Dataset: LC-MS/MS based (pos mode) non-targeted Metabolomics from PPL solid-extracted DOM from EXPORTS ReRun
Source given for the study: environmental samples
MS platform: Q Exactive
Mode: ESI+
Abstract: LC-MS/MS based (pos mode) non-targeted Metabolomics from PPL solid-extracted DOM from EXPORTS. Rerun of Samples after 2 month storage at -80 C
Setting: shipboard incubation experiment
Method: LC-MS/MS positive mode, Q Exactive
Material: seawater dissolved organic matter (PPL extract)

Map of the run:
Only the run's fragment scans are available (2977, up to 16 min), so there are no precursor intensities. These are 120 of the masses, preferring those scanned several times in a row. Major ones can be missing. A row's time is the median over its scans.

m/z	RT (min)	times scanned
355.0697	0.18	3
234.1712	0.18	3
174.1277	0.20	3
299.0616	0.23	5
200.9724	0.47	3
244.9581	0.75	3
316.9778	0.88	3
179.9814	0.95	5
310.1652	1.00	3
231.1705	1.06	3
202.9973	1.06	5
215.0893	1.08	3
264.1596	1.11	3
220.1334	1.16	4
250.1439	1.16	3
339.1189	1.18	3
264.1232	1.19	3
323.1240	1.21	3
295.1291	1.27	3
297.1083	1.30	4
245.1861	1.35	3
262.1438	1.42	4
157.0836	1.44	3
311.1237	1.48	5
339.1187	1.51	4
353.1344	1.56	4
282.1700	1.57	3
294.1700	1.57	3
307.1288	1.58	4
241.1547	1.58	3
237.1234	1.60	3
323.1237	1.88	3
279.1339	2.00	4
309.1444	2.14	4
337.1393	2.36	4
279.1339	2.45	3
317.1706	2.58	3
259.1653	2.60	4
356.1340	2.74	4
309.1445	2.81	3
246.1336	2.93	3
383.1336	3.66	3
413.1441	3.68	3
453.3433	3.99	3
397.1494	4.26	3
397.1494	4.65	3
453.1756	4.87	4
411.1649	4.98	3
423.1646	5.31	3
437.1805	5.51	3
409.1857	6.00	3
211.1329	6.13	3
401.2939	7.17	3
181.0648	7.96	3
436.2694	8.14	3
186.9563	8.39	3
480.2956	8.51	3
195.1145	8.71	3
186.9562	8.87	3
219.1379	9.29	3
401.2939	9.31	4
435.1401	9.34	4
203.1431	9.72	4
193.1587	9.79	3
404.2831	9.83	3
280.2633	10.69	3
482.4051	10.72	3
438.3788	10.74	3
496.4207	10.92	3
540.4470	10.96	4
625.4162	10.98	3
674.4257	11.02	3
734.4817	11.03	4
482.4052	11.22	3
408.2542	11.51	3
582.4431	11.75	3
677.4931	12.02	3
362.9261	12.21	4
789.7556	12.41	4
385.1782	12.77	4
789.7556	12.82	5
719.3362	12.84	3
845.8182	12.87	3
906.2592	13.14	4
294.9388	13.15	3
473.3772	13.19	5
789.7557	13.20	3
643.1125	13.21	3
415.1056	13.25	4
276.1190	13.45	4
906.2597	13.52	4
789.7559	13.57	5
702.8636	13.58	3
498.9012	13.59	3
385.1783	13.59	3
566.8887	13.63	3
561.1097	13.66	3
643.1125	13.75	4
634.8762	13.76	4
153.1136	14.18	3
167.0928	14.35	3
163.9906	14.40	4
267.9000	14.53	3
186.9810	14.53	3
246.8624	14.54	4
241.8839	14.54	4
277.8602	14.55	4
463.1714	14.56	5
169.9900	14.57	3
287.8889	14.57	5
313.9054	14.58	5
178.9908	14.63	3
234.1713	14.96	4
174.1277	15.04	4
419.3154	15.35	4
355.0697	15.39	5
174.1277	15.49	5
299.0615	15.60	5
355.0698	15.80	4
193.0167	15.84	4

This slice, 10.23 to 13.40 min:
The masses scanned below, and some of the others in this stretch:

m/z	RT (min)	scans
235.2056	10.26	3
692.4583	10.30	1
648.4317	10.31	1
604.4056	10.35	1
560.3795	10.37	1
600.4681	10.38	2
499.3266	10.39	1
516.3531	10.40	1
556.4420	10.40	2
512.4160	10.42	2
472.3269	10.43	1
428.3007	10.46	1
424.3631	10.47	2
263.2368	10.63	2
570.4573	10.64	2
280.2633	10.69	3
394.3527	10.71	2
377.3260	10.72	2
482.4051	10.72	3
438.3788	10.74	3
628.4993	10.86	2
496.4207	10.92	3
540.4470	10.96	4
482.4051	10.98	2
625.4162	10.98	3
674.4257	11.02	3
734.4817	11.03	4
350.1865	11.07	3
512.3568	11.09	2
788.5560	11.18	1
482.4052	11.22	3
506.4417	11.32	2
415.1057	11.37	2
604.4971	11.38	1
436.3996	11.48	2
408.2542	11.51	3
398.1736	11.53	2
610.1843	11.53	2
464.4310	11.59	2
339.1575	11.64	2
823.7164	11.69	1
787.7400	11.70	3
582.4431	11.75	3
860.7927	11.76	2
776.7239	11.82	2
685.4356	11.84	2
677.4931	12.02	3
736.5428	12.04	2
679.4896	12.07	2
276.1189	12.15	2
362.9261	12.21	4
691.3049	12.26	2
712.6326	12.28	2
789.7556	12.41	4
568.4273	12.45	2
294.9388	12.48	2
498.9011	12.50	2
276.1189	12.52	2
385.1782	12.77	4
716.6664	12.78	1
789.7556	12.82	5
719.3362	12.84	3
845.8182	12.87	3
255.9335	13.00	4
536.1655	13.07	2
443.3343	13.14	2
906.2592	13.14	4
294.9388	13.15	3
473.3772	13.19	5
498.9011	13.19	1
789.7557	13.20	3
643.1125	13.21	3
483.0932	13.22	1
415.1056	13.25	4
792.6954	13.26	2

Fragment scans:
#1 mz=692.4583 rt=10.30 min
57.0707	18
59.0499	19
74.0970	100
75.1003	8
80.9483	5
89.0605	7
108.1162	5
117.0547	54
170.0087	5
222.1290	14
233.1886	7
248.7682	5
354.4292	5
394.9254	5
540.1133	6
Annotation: The ion is C35H66NO12+. (p = 0.97). Class: Benzene and substituted derivatives. This scan alone may not settle the call.
Fragment ions: 222.1290 C16H16N+; 170.0087 C6H4NO5+; 117.0547 C5H9O3+; 89.0605 C4H9O2+; 59.0499 C3H7O+; 57.0707 C4H9+

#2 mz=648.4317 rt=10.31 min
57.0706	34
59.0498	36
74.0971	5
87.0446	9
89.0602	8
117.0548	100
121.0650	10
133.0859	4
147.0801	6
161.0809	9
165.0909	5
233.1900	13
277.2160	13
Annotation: C33H62NO11+; most likely C33H58O11 as [M+NH4]+. No structure assigned. (p = 0.99). Class: Benzene and substituted derivatives.
Fragment ions: 277.2160 C18H29O2+; 233.1900 C16H25O+; 165.0909 C10H13O2+; 161.0809 C7H13O4+; 147.0801 C10H11O+; 121.0650 C8H9O+; 117.0548 C5H9O3+; 89.0602 C4H9O2+; 87.0446 C4H7O2+; 59.0498 C3H7O+; 57.0706 C4H9+
Structure candidates for C33H58O11 [M+NH4]+, most likely first: COC(=O)COCCOCCOCCOCCOCCOCCOCCOCCOc1ccc(C(C)(C)CC(C)(C)C)cc1 (in silico): 0.19; CCCCCCCCc1ccc(OCCOCCOCCOCCOCCOCCOCCOCCOCC(=O)OC)cc1: 0.04; none of these: 0.77

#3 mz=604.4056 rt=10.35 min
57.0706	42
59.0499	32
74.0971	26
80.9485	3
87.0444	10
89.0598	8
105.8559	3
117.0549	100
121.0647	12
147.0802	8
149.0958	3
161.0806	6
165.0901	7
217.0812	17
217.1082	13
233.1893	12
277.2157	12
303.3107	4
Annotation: The ion is C31H58NO10+. (p = 1.00).
Fragment ions: 217.1082 C10H17O5+; 161.0806 C7H13O4+; 147.0802 C10H11O+; 121.0647 C8H9O+; 117.0549 C5H9O3+; 89.0598 C4H9O2+; 87.0444 C4H7O2+; 59.0499 C3H7O+; 57.0706 C4H9+

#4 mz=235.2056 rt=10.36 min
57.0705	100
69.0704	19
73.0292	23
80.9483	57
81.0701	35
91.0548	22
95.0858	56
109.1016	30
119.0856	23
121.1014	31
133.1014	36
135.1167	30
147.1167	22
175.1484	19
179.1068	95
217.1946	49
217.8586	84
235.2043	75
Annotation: The ion is C16H27O+. (p = 0.99).
Fragment ions: 235.2043 precursor; 217.1946 C16H25+ (loss of H2O); 175.1484 C13H19+ (loss of C3H8O); 147.1167 C11H15+ (loss of C5H12O); 135.1167 C10H15+ (loss of C6H12O); 133.1014 C10H13+ (loss of C6H14O); 121.1014 C9H13+ (loss of C7H14O); 119.0856 C9H11+ (loss of C7H16O); 109.1016 C8H13+ (loss of C8H14O); 95.0858 C7H11+ (loss of C9H16O); 91.0548 C7H7+ (loss of C9H20O); 81.0701 C6H9+ (loss of C10H18O); 69.0704 C5H9+ (loss of C11H18O); 57.0705 C4H9+ (loss of C12H18O)

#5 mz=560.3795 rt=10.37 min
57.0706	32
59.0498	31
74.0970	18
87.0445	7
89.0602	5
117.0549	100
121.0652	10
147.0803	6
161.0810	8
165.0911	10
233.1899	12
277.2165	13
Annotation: C29H54NO9+; most likely C29H50O9 as [M+NH4]+. No structure assigned. (p = 0.98). Class: Benzene and substituted derivatives.
Fragment ions: 277.2165 C18H29O2+; 233.1899 C16H25O+; 165.0911 C10H13O2+; 161.0810 C7H13O4+; 147.0803 C10H11O+; 121.0652 C8H9O+; 117.0549 C5H9O3+; 89.0602 C4H9O2+; 87.0445 C4H7O2+; 59.0498 C3H7O+; 57.0706 C4H9+
Structure candidates for C29H50O9 [M+NH4]+, most likely first: COC(=O)COCCOCCOCCOCCOCCOCCOc1ccc(C(C)(C)CC(C)(C)C)cc1 (in silico): 0.22; CCCCCCCCc1ccc(OCCOCCOCCOCCOCCOCCOCC(=O)OC)cc1: 0.05; none of these: 0.73

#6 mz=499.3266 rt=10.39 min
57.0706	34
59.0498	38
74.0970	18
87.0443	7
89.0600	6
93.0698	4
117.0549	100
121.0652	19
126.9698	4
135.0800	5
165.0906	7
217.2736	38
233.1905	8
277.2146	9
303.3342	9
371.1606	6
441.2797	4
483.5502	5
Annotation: [M+H]+ of C27H46O8; a weak lead is CCCCCCCCc1ccc(OCCOCCOCCOCCOCCOCC(=O)OC)cc1 or something close to it. (p = 0.52).
Fragment ions: 233.1905 C16H25O+; 165.0906 C10H13O2+; 135.0800 C9H11O+; 121.0652 C8H9O+; 117.0549 C5H9O3+; 93.0698 C7H9+; 87.0443 C4H7O2+; 59.0498 C3H7O+; 57.0706 C4H9+
Structure candidates for C27H46O8 [M+H]+, most likely first: CCCCCCCCc1ccc(OCCOCCOCCOCCOCCOCC(=O)OC)cc1: 0.29; COC(=O)COCCOCCOCCOCCOCCOc1ccc(C(C)(C)CC(C)(C)C)cc1 (in silico): 0.04; none of these: 0.67

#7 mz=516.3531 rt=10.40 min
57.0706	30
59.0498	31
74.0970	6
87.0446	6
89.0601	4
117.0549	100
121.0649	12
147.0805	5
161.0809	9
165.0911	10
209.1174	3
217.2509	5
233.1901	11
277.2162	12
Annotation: Appears at about the same time as scan 6, and together they fit one molecule, C27H46O8, as [M+H]+ there and [M+NH4]+ here. That would make the ion C27H50NO8+.
Fragment ions: 277.2162 C18H29O2+; 233.1901 C16H25O+; 165.0911 C10H13O2+; 161.0809 C7H13O4+; 147.0805 C10H11O+; 121.0649 C8H9O+; 117.0549 C5H9O3+; 87.0446 C4H7O2+; 59.0498 C3H7O+; 57.0706 C4H9+
Structure candidates for C27H46O8 [M+NH4]+, most likely first: COC(=O)COCCOCCOCCOCCOCCOc1ccc(C(C)(C)CC(C)(C)C)cc1 (in silico): 0.23; none of these: 0.77

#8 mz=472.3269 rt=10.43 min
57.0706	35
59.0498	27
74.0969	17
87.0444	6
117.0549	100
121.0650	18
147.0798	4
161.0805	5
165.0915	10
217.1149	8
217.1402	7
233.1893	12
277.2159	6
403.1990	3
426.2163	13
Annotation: C25H46NO7+; most likely C25H42O7 as [M+NH4]+. No structure assigned. (p = 0.91). Class: Benzene and substituted derivatives.
Fragment ions: 277.2159 C18H29O2+ (loss of C7H17NO5); 165.0915 C10H13O2+; 161.0805 C7H13O4+; 147.0798 C10H11O+; 121.0650 C8H9O+; 117.0549 C5H9O3+; 87.0444 C4H7O2+; 59.0498 C3H7O+; 57.0706 C4H9+
Structure candidates for C25H42O7 [M+NH4]+, most likely first: COC(=O)COCCOCCOCCOCCOc1ccc(C(C)(C)CC(C)(C)C)cc1 (in silico): 0.21; CCCCCCCCc1ccc(OCCOCCOCCOCCOCC(=O)OC)cc1: 0.04; none of these: 0.75

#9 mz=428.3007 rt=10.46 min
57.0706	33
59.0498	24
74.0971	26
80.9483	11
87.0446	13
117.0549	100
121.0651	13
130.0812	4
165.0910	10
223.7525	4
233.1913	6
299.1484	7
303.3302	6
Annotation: The ion is C23H42NO6+. (p = 1.00). Class: Benzene and substituted derivatives.
Fragment ions: 233.1913 C16H25O+ (loss of C7H17NO5); 165.0910 C10H13O2+; 121.0651 C8H9O+; 117.0549 C5H9O3+; 87.0446 C4H7O2+; 59.0498 C3H7O+; 57.0706 C4H9+

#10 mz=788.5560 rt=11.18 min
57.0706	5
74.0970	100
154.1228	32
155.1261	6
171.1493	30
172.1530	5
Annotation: Fragments with one fitting formula: 171.1493 C9H19N2O+, 154.1228 C9H16NO+, 74.0970 C4H12N+.

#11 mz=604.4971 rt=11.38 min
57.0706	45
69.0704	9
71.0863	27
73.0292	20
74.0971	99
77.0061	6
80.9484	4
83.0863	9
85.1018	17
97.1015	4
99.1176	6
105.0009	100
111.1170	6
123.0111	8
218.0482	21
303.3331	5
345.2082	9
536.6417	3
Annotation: Tentative composition C34H70NO5S+. (p = 0.64).
Fragment ions: 123.0111 C3H7O3S+; 111.1170 C8H15+; 105.0009 C3H5O2S+; 99.1176 C7H15+; 97.1015 C7H13+; 85.1018 C6H13+; 83.0863 C6H11+; 77.0061 C2H5OS+; 73.0292 C3H5O2+; 71.0863 C5H11+; 69.0704 C5H9+; 57.0706 C4H9+

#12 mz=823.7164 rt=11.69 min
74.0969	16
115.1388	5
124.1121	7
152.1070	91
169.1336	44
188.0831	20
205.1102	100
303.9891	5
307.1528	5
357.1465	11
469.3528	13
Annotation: Fragments with one fitting formula: 169.1336 C9H17N2O+, 152.1070 C9H14NO+, 124.1121 C8H14N+, 74.0969 C4H12N+.

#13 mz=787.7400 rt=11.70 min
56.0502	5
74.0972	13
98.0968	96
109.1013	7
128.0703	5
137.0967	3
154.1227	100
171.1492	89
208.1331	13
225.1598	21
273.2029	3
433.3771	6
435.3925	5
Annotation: Fragments with one fitting formula: 171.1492 C9H19N2O+, 154.1227 C9H16NO+, 109.1013 C8H13+, 98.0968 C6H12N+.

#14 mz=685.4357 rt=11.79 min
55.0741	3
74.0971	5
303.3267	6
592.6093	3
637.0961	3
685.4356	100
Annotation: The ion is C42H63NaO4P+. This ion alone may not settle the call.

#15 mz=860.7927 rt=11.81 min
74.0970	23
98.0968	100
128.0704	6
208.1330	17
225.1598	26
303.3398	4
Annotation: Fragments with one fitting formula: 128.0704 C6H10NO2+, 98.0968 C6H12N+, 74.0970 C4H12N+.

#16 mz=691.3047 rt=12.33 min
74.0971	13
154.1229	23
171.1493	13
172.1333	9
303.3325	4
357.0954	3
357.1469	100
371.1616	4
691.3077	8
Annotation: Fragments with one fitting formula: 172.1333 C9H18NO2+, 171.1493 C9H19N2O+, 154.1229 C9H16NO+.

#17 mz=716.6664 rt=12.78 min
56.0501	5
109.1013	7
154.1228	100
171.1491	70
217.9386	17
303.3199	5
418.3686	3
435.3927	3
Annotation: Fragments with one fitting formula: 171.1491 C9H19N2O+, 154.1228 C9H16NO+, 109.1013 C8H13+. Candidate ion formulas, none certain: C45H86N3O3+ 0.40.

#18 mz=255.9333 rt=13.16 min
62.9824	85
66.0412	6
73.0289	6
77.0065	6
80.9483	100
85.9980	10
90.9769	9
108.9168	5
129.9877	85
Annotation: Likely inorganic or metal-containing ion. (p = 0.80)

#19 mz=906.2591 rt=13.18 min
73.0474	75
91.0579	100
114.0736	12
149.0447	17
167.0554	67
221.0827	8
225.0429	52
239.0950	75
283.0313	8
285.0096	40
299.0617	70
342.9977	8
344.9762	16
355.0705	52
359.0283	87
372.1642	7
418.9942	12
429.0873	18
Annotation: Likely siloxane background ion. (p = 0.95)

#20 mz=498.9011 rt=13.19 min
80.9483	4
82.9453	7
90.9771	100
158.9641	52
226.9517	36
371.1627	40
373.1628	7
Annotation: Likely salt cluster ion. (p = 0.96)

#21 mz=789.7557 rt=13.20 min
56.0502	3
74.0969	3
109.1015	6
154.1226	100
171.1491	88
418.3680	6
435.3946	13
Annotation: Fragments with one fitting formula: 171.1491 C9H19N2O+, 154.1226 C9H16NO+, 109.1015 C8H13+.

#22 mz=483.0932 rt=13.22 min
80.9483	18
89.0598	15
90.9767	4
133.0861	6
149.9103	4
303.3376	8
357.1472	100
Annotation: Fragments with one fitting formula: 133.0861 C6H13O3+, 89.0598 C4H9O2+.

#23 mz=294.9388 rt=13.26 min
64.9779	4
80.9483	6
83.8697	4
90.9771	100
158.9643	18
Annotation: Likely salt cluster ion. (p = 0.80)

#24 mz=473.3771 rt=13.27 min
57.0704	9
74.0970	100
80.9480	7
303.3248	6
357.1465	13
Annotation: Fragments with one fitting formula: 74.0970 C4H12N+, 57.0704 C4H9+. Candidate ion formulas, none certain: C26H53N2O3S+ 0.24.

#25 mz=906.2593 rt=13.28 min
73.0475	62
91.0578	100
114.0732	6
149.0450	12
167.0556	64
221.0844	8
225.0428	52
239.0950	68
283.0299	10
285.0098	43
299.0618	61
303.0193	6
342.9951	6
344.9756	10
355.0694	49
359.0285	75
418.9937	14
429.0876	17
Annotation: Likely siloxane background ion. (p = 0.95)

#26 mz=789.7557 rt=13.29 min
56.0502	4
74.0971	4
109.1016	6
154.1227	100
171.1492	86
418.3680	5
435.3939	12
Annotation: Fragments with one fitting formula: 171.1492 C9H19N2O+, 154.1227 C9H16NO+, 109.1016 C8H13+.

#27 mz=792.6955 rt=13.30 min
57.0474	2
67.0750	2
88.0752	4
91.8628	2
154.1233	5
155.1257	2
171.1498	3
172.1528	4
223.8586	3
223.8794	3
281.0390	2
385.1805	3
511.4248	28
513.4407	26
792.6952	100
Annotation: Fragments with one fitting formula: 171.1498 C9H19N2O+, 154.1233 C9H16NO+.

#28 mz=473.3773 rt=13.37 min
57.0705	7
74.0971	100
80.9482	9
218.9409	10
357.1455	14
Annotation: Fragments with one fitting formula: 74.0971 C4H12N+. Candidate ion formulas, none certain: C26H53N2O3S+ 0.13.

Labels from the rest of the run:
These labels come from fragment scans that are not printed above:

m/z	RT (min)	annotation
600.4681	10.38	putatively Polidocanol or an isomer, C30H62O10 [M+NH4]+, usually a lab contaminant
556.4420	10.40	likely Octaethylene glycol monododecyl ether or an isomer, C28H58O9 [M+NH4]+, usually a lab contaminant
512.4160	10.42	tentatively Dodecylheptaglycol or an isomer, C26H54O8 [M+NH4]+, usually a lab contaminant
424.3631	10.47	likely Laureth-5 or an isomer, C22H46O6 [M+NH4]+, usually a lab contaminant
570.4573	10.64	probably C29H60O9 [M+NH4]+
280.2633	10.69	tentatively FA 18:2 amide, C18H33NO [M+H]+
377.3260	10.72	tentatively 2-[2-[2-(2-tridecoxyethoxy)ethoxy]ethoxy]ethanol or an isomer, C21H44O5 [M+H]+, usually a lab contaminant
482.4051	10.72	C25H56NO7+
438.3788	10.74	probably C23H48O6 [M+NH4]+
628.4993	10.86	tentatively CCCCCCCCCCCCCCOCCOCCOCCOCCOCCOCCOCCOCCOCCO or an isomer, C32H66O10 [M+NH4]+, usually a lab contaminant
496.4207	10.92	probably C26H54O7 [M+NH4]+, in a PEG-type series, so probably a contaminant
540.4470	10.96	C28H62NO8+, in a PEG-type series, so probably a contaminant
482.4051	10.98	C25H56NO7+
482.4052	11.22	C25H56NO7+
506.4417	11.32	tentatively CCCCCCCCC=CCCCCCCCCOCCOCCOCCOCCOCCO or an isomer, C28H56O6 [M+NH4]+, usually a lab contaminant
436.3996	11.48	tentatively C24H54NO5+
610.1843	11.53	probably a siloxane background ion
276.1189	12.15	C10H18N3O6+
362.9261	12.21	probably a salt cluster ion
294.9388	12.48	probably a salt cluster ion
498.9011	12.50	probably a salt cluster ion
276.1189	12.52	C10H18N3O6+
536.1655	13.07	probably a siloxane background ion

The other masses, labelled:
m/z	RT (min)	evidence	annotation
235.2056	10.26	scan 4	C16H27O+
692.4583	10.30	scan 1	probably C35H66NO12+, in a PEG-type series, so probably a contaminant
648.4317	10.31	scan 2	probably C33H58O11 [M+NH4]+, in a PEG-type series, so probably a contaminant
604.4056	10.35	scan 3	C31H58NO10+, in a PEG-type series, so probably a contaminant
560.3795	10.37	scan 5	probably C29H50O9 [M+NH4]+, in a PEG-type series, so probably a contaminant
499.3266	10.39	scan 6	tentatively CCCCCCCCc1ccc(OCCOCCOCCOCCOCCOCC(=O)OC)cc1 or an isomer, C27H46O8 [M+H]+, usually a lab contaminant
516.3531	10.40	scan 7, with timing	probably [M+NH4]+ of the molecule that gives 499.3266 (tentatively CCCCCCCCc1ccc(OCCOCCOCCOCCOCCOCC(=O)OC)cc1 or an isomer), usually a lab contaminant
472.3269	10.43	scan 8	probably C25H42O7 [M+NH4]+, in a PEG-type series, so probably a contaminant
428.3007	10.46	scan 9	C23H42NO6+, in a PEG-type series, so probably a contaminant
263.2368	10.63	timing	probably [M+H-NH3]+ of the molecule that gives 280.2633 (tentatively FA 18:2 amide)
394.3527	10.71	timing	probably [M+NH4]+ of the molecule that gives 377.3260 (C21H44O5), usually a lab contaminant
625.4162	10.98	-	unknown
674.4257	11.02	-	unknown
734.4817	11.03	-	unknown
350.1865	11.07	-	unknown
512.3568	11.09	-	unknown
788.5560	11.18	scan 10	unknown
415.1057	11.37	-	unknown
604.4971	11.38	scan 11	tentatively C34H70NO5S+
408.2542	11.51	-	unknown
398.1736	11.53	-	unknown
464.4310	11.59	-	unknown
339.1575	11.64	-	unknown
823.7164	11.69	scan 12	unknown
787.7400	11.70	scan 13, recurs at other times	unknown (perhaps background, or a peak's tail)
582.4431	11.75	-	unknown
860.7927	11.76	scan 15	unknown
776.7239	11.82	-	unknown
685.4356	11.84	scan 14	probably C42H63NaO4P+
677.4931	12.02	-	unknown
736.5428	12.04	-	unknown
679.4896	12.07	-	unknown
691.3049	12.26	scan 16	unknown
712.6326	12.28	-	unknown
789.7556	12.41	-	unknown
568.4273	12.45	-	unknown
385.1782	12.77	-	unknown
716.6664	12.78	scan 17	unknown
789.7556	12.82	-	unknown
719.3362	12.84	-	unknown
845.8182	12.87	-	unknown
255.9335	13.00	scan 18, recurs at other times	probably an inorganic or metal-containing ion (perhaps background, or a peak's tail)
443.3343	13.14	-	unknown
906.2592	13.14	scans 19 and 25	probably a siloxane background ion
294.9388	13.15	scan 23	probably a salt cluster ion
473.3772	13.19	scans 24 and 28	unknown
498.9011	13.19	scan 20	probably a salt cluster ion
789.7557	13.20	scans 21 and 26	unknown
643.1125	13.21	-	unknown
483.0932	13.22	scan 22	unknown
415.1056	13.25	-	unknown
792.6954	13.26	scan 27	unknown

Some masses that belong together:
- At 10.39 min, 2 masses probably come from one molecule, tentatively CCCCCCCCc1ccc(OCCOCCOCCOCCOCCOCC(=O)OC)cc1 or an isomer (C27H46O8), usually a lab contaminant: 499.3266 [M+H]+ and 516.3531 [M+NH4]+.
- At 10.69 min, 2 masses probably come from one molecule, tentatively FA 18:2 amide (C18H33NO): 280.2633 [M+H]+ and 263.2368 [M+H-NH3]+.
- At 10.72 min, 2 masses probably come from one molecule, tentatively 2-[2-[2-(2-tridecoxyethoxy)ethoxy]ethoxy]ethanol or an isomer (C21H44O5), usually a lab contaminant: 377.3260 [M+H]+ and 394.3527 [M+NH4]+.